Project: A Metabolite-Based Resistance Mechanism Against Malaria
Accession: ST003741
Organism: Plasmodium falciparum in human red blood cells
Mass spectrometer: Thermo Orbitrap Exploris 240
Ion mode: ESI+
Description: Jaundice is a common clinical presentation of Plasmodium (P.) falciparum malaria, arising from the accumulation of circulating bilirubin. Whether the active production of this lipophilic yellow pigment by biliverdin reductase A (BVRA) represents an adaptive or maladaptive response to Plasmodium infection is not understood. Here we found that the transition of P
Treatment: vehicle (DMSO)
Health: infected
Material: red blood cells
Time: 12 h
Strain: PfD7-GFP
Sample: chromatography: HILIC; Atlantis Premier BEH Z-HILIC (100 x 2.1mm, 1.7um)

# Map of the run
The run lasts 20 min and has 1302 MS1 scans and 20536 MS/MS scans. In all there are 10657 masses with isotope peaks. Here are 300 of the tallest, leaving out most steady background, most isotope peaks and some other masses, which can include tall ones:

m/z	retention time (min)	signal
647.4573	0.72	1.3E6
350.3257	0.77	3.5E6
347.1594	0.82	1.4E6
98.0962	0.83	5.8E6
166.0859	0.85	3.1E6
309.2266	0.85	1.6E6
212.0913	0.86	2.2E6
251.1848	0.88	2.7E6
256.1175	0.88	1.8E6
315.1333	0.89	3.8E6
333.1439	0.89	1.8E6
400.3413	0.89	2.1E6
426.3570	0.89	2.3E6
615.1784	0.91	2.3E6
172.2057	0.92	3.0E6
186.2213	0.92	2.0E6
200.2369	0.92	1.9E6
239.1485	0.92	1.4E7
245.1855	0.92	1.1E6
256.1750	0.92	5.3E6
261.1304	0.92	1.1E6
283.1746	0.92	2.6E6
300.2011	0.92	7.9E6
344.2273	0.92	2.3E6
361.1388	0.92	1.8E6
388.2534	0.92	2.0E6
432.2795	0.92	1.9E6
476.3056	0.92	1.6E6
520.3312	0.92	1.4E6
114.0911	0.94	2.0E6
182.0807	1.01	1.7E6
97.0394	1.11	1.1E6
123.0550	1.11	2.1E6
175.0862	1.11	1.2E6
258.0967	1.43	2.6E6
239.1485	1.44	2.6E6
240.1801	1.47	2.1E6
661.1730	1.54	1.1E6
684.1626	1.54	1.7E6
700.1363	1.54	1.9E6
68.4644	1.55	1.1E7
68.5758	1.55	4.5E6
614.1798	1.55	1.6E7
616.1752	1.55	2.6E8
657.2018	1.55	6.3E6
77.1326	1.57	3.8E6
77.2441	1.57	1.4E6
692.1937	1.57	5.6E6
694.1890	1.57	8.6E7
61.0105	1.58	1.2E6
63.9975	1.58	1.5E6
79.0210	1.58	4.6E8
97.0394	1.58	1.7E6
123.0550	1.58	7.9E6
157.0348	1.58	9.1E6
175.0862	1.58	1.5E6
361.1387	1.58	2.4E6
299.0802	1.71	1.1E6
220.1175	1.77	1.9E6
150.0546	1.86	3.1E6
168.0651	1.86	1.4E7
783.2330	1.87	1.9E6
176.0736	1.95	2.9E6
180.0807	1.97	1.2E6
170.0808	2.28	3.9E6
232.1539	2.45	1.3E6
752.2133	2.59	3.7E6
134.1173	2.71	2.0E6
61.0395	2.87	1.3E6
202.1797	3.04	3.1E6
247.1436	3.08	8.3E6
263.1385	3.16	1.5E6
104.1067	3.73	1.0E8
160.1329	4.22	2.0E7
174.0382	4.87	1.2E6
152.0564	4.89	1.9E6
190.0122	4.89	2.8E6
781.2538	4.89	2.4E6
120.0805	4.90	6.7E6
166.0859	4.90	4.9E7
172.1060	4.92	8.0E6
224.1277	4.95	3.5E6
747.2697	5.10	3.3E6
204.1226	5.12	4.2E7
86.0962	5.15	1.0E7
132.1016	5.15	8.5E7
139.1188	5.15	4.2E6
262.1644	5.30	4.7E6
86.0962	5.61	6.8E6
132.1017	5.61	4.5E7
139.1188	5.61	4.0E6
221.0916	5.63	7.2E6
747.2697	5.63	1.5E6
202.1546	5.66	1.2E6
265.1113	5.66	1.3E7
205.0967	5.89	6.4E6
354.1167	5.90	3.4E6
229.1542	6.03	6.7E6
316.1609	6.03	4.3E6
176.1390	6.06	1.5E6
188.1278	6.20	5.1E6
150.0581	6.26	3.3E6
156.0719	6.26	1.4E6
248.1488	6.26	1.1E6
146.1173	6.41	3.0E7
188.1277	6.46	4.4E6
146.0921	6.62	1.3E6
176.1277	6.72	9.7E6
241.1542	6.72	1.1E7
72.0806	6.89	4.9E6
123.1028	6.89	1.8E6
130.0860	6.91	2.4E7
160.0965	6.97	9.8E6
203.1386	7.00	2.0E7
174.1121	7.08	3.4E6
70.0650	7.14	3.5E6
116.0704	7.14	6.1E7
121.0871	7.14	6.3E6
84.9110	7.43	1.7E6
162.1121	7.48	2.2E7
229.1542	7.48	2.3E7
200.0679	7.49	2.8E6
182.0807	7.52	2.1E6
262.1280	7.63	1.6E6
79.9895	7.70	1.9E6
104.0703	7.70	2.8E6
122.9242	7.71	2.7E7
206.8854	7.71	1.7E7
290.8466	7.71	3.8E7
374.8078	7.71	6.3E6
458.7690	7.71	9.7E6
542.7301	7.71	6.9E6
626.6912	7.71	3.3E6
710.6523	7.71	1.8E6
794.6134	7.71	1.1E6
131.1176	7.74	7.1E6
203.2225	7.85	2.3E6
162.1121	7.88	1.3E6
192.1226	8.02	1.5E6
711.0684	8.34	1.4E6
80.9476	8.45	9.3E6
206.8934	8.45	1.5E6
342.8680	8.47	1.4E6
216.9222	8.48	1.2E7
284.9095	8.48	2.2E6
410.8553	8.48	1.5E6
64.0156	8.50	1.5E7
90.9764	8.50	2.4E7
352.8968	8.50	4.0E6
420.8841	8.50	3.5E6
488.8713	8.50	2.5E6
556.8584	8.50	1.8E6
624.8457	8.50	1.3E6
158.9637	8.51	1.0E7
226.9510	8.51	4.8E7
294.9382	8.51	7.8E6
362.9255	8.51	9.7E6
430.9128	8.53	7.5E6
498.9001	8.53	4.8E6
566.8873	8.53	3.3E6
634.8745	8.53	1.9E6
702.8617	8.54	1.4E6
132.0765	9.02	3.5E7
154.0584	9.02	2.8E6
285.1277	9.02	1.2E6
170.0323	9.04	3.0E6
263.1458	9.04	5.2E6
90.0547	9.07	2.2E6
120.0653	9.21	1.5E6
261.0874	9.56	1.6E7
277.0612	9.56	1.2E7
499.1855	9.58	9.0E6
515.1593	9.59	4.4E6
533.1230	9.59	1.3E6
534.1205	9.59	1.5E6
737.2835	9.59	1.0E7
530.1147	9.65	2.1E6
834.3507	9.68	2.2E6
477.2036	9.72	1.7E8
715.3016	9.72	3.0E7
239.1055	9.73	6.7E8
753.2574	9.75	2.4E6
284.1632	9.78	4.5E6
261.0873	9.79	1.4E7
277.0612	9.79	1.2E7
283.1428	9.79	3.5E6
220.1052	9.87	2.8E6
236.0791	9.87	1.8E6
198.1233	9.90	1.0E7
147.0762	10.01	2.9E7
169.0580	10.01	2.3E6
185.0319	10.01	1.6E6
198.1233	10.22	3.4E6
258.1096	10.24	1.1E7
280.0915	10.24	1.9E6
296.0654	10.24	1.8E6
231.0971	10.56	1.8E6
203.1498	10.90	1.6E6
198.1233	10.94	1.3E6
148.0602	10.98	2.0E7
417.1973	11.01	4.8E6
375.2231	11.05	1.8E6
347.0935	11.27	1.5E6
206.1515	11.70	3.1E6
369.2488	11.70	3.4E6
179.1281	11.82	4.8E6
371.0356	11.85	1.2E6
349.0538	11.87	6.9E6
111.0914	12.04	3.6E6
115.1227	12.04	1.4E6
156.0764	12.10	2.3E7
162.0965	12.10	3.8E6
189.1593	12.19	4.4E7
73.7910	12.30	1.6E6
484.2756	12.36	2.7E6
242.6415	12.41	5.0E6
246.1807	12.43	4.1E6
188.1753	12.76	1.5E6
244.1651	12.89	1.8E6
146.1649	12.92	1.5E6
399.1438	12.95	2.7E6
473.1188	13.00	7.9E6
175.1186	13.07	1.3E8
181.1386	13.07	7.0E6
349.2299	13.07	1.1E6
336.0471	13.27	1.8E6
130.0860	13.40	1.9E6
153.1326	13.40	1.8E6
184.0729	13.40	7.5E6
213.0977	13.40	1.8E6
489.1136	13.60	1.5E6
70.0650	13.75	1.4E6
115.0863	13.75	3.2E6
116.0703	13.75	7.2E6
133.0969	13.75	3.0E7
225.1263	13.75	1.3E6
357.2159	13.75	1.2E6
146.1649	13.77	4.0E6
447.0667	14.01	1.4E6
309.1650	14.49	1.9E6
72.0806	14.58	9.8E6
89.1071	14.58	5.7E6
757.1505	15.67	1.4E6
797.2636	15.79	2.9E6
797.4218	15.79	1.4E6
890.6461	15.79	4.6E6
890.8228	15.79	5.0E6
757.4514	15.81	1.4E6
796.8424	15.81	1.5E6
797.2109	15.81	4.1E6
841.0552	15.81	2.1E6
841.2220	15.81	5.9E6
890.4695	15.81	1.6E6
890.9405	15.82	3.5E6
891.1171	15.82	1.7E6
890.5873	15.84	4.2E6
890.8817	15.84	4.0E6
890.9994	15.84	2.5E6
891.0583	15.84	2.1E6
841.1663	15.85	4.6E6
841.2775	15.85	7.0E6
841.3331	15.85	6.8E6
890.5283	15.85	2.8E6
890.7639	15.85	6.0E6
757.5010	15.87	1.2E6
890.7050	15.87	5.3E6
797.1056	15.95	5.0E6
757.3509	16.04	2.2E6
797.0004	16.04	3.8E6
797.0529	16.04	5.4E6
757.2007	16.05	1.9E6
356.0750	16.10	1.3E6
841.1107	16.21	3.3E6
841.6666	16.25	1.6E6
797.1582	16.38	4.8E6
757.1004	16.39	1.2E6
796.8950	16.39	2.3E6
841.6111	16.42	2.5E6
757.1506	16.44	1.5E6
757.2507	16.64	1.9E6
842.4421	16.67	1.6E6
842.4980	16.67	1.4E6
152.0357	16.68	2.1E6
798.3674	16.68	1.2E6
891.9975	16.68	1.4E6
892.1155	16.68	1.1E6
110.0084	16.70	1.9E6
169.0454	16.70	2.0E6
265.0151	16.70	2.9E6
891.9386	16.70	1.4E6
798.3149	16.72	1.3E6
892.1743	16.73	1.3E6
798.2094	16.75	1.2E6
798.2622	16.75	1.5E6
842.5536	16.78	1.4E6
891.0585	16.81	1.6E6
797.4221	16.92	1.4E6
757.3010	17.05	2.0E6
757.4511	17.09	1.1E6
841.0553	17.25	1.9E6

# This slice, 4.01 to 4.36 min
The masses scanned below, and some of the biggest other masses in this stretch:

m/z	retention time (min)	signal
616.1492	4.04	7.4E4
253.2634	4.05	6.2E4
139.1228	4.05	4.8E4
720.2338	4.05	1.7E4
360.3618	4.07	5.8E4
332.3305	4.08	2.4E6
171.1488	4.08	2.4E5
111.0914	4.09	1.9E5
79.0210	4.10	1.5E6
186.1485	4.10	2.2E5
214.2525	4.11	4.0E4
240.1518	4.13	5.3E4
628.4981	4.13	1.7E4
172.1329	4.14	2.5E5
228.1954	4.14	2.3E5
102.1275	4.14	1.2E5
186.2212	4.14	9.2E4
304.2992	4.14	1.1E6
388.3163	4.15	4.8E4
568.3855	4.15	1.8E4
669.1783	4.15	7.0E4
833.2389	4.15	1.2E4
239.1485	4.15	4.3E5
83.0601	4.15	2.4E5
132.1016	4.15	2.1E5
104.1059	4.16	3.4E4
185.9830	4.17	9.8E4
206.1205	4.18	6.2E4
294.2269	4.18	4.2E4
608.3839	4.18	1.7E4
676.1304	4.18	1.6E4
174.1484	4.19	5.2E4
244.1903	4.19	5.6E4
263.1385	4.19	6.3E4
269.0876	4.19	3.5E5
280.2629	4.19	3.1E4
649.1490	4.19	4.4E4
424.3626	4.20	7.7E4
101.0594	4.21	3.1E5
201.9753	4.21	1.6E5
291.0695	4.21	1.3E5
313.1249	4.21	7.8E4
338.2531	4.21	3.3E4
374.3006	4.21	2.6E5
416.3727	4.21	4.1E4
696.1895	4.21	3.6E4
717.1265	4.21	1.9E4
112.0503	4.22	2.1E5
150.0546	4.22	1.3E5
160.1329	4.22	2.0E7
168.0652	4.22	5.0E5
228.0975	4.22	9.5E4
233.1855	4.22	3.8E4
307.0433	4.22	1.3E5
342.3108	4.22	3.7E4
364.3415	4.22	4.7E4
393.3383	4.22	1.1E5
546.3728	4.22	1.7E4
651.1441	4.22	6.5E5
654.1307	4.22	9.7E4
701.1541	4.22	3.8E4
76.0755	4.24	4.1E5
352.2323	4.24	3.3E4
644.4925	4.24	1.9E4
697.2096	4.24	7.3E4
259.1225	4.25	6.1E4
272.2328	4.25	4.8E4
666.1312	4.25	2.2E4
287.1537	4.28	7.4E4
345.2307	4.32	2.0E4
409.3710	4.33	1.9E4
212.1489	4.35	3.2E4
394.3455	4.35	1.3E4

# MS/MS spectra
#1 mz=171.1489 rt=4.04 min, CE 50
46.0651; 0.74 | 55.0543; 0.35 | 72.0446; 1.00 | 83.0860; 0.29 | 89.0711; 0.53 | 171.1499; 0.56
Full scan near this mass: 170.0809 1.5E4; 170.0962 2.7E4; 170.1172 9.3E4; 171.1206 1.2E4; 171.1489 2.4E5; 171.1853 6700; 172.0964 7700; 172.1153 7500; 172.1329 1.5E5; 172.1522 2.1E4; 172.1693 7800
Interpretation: Best structure, with high confidence: 3-Cyclohexyl-1,1-dimethylurea, CN(C)C(=O)NC1CCCCC1 (C9H18N2O, [M+H]+). Class: Organic carbonic acids and derivatives.
Possible structures for C9H18N2O [M+H]+ (probability):
  3-Cyclohexyl-1,1-dimethylurea, CN(C)C(=O)NC1CCCCC1: 92%
  none of these: 8%

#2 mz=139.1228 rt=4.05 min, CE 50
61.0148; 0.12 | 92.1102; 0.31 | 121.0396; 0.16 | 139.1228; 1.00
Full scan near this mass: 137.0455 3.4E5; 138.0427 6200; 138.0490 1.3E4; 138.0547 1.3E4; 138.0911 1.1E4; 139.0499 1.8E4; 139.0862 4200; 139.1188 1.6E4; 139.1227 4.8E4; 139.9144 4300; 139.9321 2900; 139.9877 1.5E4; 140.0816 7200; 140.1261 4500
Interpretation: Ion formula C8H15N2+; adduct and structure open. A better scan would help confirm this.

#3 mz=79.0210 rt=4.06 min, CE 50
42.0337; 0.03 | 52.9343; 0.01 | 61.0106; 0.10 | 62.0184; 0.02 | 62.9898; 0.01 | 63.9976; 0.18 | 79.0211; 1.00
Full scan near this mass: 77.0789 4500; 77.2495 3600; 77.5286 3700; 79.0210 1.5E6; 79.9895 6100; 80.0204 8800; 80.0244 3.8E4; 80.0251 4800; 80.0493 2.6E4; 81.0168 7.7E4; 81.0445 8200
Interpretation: Neutral losses: H2O to 61.0106. Fragment formulas: 62.9898 CH3OS+, 61.0106 C2H5S+. [M+H]+ of C2H6OS, probably Dimethyl sulfoxide, C[S+](C)[O-].
Possible structures for C2H6OS [M+H]+ (probability):
  Dimethyl sulfoxide, C[S+](C)[O-]: 89%
  none of these: 11%

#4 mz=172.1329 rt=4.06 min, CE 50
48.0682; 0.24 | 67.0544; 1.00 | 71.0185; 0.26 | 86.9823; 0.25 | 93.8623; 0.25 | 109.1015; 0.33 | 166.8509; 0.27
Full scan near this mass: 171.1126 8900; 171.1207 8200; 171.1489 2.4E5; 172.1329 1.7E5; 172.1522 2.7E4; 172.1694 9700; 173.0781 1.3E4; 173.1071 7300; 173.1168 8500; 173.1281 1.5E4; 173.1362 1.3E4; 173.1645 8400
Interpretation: Ion formula C9H18NO2+; adduct and structure open.

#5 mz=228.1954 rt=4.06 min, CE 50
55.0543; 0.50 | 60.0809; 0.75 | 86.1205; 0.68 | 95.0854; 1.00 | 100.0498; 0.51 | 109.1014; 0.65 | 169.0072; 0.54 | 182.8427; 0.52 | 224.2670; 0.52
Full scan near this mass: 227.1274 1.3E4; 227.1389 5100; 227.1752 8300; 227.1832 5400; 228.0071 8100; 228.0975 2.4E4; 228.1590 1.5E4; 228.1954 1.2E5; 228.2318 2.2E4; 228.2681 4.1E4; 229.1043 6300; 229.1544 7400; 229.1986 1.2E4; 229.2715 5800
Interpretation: Ion formula C13H26NO2+; adduct and structure open.

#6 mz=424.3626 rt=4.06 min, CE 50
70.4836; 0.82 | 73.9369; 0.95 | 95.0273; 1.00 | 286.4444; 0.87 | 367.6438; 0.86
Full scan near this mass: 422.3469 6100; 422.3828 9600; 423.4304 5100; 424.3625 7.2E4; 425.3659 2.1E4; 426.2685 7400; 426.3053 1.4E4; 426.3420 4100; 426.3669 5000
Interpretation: Best ion formula, uncertain: C22H50NO6+. A better scan would help confirm this. Some main peaks are unassigned, so the spectrum may be mixed.

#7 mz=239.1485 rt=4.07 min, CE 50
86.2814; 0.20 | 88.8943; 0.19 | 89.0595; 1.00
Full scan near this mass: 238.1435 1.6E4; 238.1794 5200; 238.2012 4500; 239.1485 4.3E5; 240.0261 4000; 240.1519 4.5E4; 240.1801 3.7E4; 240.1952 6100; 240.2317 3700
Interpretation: Ion formula C10H23O6+; adduct and structure open. A better scan would help confirm this.
Possible structures for C10H22O6 [M+H]+ (probability):
  pentaethylene glycol, OCCOCCOCCOCCOCCO: 47%
  none of these: 53%

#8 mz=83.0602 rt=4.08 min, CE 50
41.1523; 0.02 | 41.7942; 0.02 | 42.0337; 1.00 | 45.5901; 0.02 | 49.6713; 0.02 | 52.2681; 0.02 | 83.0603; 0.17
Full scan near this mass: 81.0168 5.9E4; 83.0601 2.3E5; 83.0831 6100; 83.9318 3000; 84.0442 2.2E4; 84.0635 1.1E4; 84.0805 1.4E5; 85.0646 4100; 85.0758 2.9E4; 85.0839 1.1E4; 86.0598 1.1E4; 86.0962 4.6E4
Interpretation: Ion formula C4H7N2+; adduct and structure open. A better scan would help confirm this.

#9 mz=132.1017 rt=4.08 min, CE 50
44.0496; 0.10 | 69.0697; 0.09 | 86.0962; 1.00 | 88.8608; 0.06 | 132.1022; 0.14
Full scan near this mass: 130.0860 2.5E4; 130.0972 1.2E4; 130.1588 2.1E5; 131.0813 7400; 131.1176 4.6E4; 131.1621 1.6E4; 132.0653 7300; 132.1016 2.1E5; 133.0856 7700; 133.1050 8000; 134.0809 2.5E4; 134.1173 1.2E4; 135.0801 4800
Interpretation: Neutral losses: CH2O2 to 86.0962. Likely Leucine, CC(C)CC(N)C(=O)O or a close isomer (C6H13NO2, [M+H]+). Class: Carboxylic acids and derivatives.

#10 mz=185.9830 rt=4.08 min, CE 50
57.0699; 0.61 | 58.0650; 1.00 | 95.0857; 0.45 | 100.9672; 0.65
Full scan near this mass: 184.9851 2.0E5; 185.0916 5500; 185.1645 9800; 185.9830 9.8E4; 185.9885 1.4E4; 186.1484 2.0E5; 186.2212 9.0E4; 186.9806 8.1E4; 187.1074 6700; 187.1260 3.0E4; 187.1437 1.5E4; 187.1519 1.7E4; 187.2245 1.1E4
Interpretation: Reads as inorganic or metal-containing ion. A better scan would help confirm this. The spectrum may be mixed.

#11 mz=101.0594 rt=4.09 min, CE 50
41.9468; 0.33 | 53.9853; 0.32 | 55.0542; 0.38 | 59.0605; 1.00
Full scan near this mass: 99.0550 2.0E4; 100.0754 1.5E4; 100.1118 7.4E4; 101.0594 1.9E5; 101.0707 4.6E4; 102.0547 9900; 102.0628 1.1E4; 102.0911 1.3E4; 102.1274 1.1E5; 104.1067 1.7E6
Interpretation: Neutral losses: CH2O2 to 55.0542. C5H9O2+; most likely C5H8O2 as [M+H]+. No structure assigned. Some main peaks are unassigned, so the spectrum may be mixed.

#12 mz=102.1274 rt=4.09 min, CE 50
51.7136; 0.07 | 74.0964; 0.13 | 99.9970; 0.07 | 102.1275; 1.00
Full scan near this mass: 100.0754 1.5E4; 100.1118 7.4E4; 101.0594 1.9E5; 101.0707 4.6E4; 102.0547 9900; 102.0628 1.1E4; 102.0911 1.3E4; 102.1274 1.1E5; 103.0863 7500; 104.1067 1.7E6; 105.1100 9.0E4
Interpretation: Neutral losses: C2H4 to 74.0964. Ion formula C6H16N+; adduct and structure open. A better scan would help confirm this.

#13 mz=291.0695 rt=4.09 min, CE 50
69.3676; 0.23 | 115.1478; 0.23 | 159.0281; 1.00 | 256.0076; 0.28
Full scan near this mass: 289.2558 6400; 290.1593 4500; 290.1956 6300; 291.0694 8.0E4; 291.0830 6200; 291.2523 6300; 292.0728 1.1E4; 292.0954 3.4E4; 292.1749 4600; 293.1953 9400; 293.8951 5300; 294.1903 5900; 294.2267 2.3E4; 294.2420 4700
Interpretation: Neutral losses: C5H8O4 to 159.0281. Best ion formula, uncertain: C10H12N4NaO5+.
Possible structures for C10H12N4O5 [M+Na]+ (probability):
  Inosine, O=c1nc[nH]c2c1ncn2C1OC(CO)C(O)C1O: 43%
  none of these: 57%

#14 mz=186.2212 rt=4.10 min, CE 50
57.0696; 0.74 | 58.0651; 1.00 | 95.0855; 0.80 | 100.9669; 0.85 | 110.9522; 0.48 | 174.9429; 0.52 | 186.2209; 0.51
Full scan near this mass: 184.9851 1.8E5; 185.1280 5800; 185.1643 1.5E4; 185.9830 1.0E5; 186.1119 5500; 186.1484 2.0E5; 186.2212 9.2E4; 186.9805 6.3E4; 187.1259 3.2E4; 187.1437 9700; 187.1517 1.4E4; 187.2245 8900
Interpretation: Assigned ions: 58.0651 C3H8N+, 57.0696 C4H9+. Ion formula C12H28N+; adduct and structure open. The spectrum may be mixed.

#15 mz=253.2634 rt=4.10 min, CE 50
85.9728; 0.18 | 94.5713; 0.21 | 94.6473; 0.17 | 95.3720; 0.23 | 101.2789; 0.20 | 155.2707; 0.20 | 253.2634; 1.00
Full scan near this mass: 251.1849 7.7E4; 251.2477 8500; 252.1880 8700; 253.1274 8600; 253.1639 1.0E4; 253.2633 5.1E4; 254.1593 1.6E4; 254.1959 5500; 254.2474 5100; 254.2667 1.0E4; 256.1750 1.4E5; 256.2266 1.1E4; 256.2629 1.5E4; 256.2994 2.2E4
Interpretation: Best ion formula, uncertain: C16H33N2+. A better scan would help confirm this. Some main peaks are unassigned, so the spectrum may be mixed.

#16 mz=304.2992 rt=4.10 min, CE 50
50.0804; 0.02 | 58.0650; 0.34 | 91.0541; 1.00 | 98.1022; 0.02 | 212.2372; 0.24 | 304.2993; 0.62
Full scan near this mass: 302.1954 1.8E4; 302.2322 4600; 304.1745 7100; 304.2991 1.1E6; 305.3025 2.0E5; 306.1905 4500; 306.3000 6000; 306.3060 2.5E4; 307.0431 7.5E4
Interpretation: Fragment formulas: 212.2372 C14H30N+, 91.0541 C7H7+, 58.0650 C3H8N+. Ion formula C21H38N+; adduct and structure open. Class: Benzene and substituted derivatives.

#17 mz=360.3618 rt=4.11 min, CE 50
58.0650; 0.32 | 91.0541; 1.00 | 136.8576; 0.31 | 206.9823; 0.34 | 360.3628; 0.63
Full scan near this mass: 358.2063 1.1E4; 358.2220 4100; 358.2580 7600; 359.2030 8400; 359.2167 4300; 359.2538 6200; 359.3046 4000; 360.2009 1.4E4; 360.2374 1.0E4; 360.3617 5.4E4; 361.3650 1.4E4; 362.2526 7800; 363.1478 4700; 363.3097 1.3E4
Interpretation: Ion formula C25H46N+; adduct and structure open. Class: Benzene and substituted derivatives.

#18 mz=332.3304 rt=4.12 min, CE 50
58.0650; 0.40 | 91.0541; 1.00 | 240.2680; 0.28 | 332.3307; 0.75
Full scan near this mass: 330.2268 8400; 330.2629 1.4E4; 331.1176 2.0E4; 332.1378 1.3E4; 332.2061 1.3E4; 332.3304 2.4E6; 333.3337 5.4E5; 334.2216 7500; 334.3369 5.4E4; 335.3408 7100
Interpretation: Benzyl-dimethyl-tetradecylammonium, CCCCCCCCCCCCCC[N+](C)(C)Cc1ccccc1 or a close isomer (C23H42N, [M]+). Class: Benzene and substituted derivatives.

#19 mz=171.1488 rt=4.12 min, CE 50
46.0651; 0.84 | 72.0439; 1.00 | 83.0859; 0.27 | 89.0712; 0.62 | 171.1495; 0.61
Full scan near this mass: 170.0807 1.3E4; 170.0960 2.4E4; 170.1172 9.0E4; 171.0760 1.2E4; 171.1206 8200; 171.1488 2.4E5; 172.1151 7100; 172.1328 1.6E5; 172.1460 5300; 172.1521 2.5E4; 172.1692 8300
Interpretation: Best structure, with high confidence: 3-Cyclohexyl-1,1-dimethylurea, CN(C)C(=O)NC1CCCCC1 (C9H18N2O, [M+H]+). Class: Organic carbonic acids and derivatives.
Possible structures for C9H18N2O [M+H]+ (probability):
  3-Cyclohexyl-1,1-dimethylurea, CN(C)C(=O)NC1CCCCC1: 92%
  none of these: 8%

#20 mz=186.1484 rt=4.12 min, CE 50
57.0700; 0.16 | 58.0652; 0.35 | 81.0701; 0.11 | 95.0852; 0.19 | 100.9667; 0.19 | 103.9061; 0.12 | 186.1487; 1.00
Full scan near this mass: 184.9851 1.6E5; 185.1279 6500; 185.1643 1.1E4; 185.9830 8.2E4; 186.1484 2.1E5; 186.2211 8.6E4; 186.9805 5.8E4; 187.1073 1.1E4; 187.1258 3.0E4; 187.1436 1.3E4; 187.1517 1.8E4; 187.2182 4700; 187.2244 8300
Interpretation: Ion formula C10H20NO2+; adduct and structure open.

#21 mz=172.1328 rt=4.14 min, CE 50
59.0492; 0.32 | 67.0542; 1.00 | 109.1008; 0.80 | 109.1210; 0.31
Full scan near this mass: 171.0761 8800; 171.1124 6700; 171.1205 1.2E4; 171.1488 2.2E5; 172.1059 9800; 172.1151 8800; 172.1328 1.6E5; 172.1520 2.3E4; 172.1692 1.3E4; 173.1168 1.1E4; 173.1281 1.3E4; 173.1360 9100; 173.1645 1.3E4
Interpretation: Ion formula C9H18NO2+; adduct and structure open.

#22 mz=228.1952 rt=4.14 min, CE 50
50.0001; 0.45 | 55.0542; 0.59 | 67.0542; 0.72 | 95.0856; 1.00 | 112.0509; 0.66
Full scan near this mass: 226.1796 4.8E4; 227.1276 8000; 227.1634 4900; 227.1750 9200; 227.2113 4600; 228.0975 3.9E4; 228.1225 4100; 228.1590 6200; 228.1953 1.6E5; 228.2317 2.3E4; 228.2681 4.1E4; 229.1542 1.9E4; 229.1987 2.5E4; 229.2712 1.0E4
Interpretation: Fragment formulas: 95.0856 C7H11+, 67.0542 C5H7+. Ion formula C13H26NO2+; adduct and structure open.

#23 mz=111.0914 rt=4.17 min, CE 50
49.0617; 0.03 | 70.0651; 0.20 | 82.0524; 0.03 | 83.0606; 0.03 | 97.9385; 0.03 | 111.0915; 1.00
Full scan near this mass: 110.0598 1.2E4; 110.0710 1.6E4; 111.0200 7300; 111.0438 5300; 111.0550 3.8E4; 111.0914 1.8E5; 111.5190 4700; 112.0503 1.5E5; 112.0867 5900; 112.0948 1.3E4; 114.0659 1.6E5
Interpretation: Ion formula C6H11N2+; adduct and structure open.

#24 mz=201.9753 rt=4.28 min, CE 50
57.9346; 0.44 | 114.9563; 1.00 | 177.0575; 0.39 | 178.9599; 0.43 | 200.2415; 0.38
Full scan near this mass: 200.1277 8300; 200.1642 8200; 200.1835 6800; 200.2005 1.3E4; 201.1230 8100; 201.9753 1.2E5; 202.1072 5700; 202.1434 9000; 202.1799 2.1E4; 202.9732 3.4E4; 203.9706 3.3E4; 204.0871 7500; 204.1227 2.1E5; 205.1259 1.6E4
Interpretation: Reads as inorganic or metal-containing ion.

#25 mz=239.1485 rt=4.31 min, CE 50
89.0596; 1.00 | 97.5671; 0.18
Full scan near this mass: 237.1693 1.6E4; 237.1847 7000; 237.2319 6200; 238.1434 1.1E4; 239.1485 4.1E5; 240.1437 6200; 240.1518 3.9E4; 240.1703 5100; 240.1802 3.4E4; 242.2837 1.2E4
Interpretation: Ion formula C10H23O6+; adduct and structure open. A better scan would help confirm this.
Possible structures for C10H22O6 [M+H]+ (probability):
  pentaethylene glycol, OCCOCCOCCOCCOCCO: 47%
  none of these: 53%

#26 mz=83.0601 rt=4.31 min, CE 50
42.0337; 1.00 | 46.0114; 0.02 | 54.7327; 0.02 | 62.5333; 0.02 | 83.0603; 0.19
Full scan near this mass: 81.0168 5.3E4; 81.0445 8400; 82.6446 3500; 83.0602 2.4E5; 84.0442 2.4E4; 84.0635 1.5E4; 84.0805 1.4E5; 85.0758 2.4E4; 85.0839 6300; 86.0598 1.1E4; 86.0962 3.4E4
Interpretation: Ion formula C4H7N2+; adduct and structure open. A better scan would help confirm this.

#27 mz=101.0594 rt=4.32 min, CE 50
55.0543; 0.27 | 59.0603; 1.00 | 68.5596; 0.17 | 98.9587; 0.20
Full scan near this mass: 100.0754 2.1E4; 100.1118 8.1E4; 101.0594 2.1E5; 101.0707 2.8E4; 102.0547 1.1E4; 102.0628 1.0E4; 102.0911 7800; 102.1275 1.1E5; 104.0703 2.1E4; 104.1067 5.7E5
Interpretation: Neutral losses: CH2O2 to 55.0543. C5H9O2+; most likely C5H8O2 as [M+H]+. No structure assigned. Some main peaks are unassigned, so the spectrum may be mixed.

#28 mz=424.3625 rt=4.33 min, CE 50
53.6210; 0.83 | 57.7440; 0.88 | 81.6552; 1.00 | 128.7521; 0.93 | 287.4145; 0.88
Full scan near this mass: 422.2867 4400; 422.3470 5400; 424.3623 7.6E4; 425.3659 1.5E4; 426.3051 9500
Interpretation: Best ion formula, uncertain: C22H50NO6+. A better scan would help confirm this. Some main peaks are unassigned, so the spectrum may be mixed.

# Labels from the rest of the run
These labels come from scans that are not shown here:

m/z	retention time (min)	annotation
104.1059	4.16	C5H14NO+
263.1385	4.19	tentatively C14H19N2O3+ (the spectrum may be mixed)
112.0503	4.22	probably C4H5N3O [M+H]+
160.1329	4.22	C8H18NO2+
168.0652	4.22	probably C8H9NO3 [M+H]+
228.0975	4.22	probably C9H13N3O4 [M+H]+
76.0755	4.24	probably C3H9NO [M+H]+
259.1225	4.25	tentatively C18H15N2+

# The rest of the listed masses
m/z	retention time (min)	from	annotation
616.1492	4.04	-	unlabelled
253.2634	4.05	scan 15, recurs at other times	tentatively C16H33N2+ (the spectrum may be mixed) (perhaps background, or a peak's tail)
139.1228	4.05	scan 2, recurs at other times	probably C8H15N2+ (perhaps background, or a peak's tail)
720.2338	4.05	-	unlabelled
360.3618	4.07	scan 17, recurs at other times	C25H46N+ (perhaps background, or a peak's tail)
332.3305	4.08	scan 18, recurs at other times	Benzyl-dimethyl-tetradecylammonium or an isomer, C23H42N [M]+, usually a lab contaminant (perhaps background, or a peak's tail)
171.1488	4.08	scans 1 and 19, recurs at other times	3-Cyclohexyl-1,1-dimethylurea, C9H18N2O [M+H]+ (perhaps background, or a peak's tail)
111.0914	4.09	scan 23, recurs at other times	C6H11N2+ (perhaps background, or a peak's tail)
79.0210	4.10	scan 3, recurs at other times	likely Dimethyl sulfoxide, C2H6OS [M+H]+, usually a lab contaminant (perhaps background, or a peak's tail)
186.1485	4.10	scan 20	C10H20NO2+
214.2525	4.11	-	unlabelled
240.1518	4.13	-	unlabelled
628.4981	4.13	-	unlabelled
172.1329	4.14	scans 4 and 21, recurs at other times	C9H18NO2+ (perhaps background, or a peak's tail)
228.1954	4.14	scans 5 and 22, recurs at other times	C13H26NO2+ (perhaps background, or a peak's tail)
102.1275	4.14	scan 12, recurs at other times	probably C6H16N+ (perhaps background, or a peak's tail)
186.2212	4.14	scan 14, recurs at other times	probably C12H28N+ (the spectrum may be mixed) (perhaps background, or a peak's tail)
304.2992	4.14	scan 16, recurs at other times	C21H38N+ (perhaps background, or a peak's tail)
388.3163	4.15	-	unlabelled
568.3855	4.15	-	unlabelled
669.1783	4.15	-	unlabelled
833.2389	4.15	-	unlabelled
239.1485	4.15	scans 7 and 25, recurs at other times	probably C10H23O6+ (perhaps background, or a peak's tail)
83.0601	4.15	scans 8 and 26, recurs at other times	probably C4H7N2+ (perhaps background, or a peak's tail)
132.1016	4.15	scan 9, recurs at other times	likely Leucine or an isomer, C6H13NO2 [M+H]+ (perhaps background, or a peak's tail)
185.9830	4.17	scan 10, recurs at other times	probably an inorganic or metal-containing ion (perhaps background, or a peak's tail)
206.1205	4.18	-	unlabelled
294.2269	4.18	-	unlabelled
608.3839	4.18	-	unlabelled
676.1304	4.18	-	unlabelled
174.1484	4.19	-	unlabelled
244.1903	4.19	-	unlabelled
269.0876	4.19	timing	probably [M+H]+ of the molecule that gives 291.0695 (tentatively C10H12N4O5)
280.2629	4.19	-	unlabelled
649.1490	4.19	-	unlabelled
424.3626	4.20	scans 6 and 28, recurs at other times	tentatively C22H50NO6+ (the spectrum may be mixed) (perhaps background, or a peak's tail)
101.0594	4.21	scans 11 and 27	probably C5H8O2 [M+H]+ (the spectrum may be mixed)
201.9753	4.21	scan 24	probably an inorganic or metal-containing ion
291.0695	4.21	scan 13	tentatively C10H12N4NaO5+, which with 269.0876 and 307.0433 fits [M+Na]+ of C10H12N4O5
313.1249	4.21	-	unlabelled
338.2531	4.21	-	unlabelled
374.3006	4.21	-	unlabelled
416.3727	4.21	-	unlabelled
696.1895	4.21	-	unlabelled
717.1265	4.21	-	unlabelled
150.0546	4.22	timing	probably [M+H-H2O]+ of the molecule that gives 168.0652 (C8H9NO3)
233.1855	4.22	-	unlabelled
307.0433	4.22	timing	probably [M+K]+ of the molecule that gives 291.0695 (tentatively C10H12N4O5)
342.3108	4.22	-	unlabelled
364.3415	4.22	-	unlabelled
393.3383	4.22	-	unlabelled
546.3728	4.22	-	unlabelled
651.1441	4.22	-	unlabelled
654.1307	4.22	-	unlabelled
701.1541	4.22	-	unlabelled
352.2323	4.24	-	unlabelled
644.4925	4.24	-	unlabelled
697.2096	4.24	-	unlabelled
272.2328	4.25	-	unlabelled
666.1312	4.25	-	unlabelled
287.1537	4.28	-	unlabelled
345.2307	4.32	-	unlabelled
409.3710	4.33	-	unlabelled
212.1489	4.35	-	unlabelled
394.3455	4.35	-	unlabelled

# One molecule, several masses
- At 4.21 min, 3 masses probably come from one molecule, C10H12N4O5: 291.0695 [M+Na]+, 269.0876 [M+H]+ and 307.0433 [M+K]+.
- At 4.22 min, 2 masses probably come from one molecule, C8H9NO3: 168.0652 [M+H]+ and 150.0546 [M+H-H2O]+.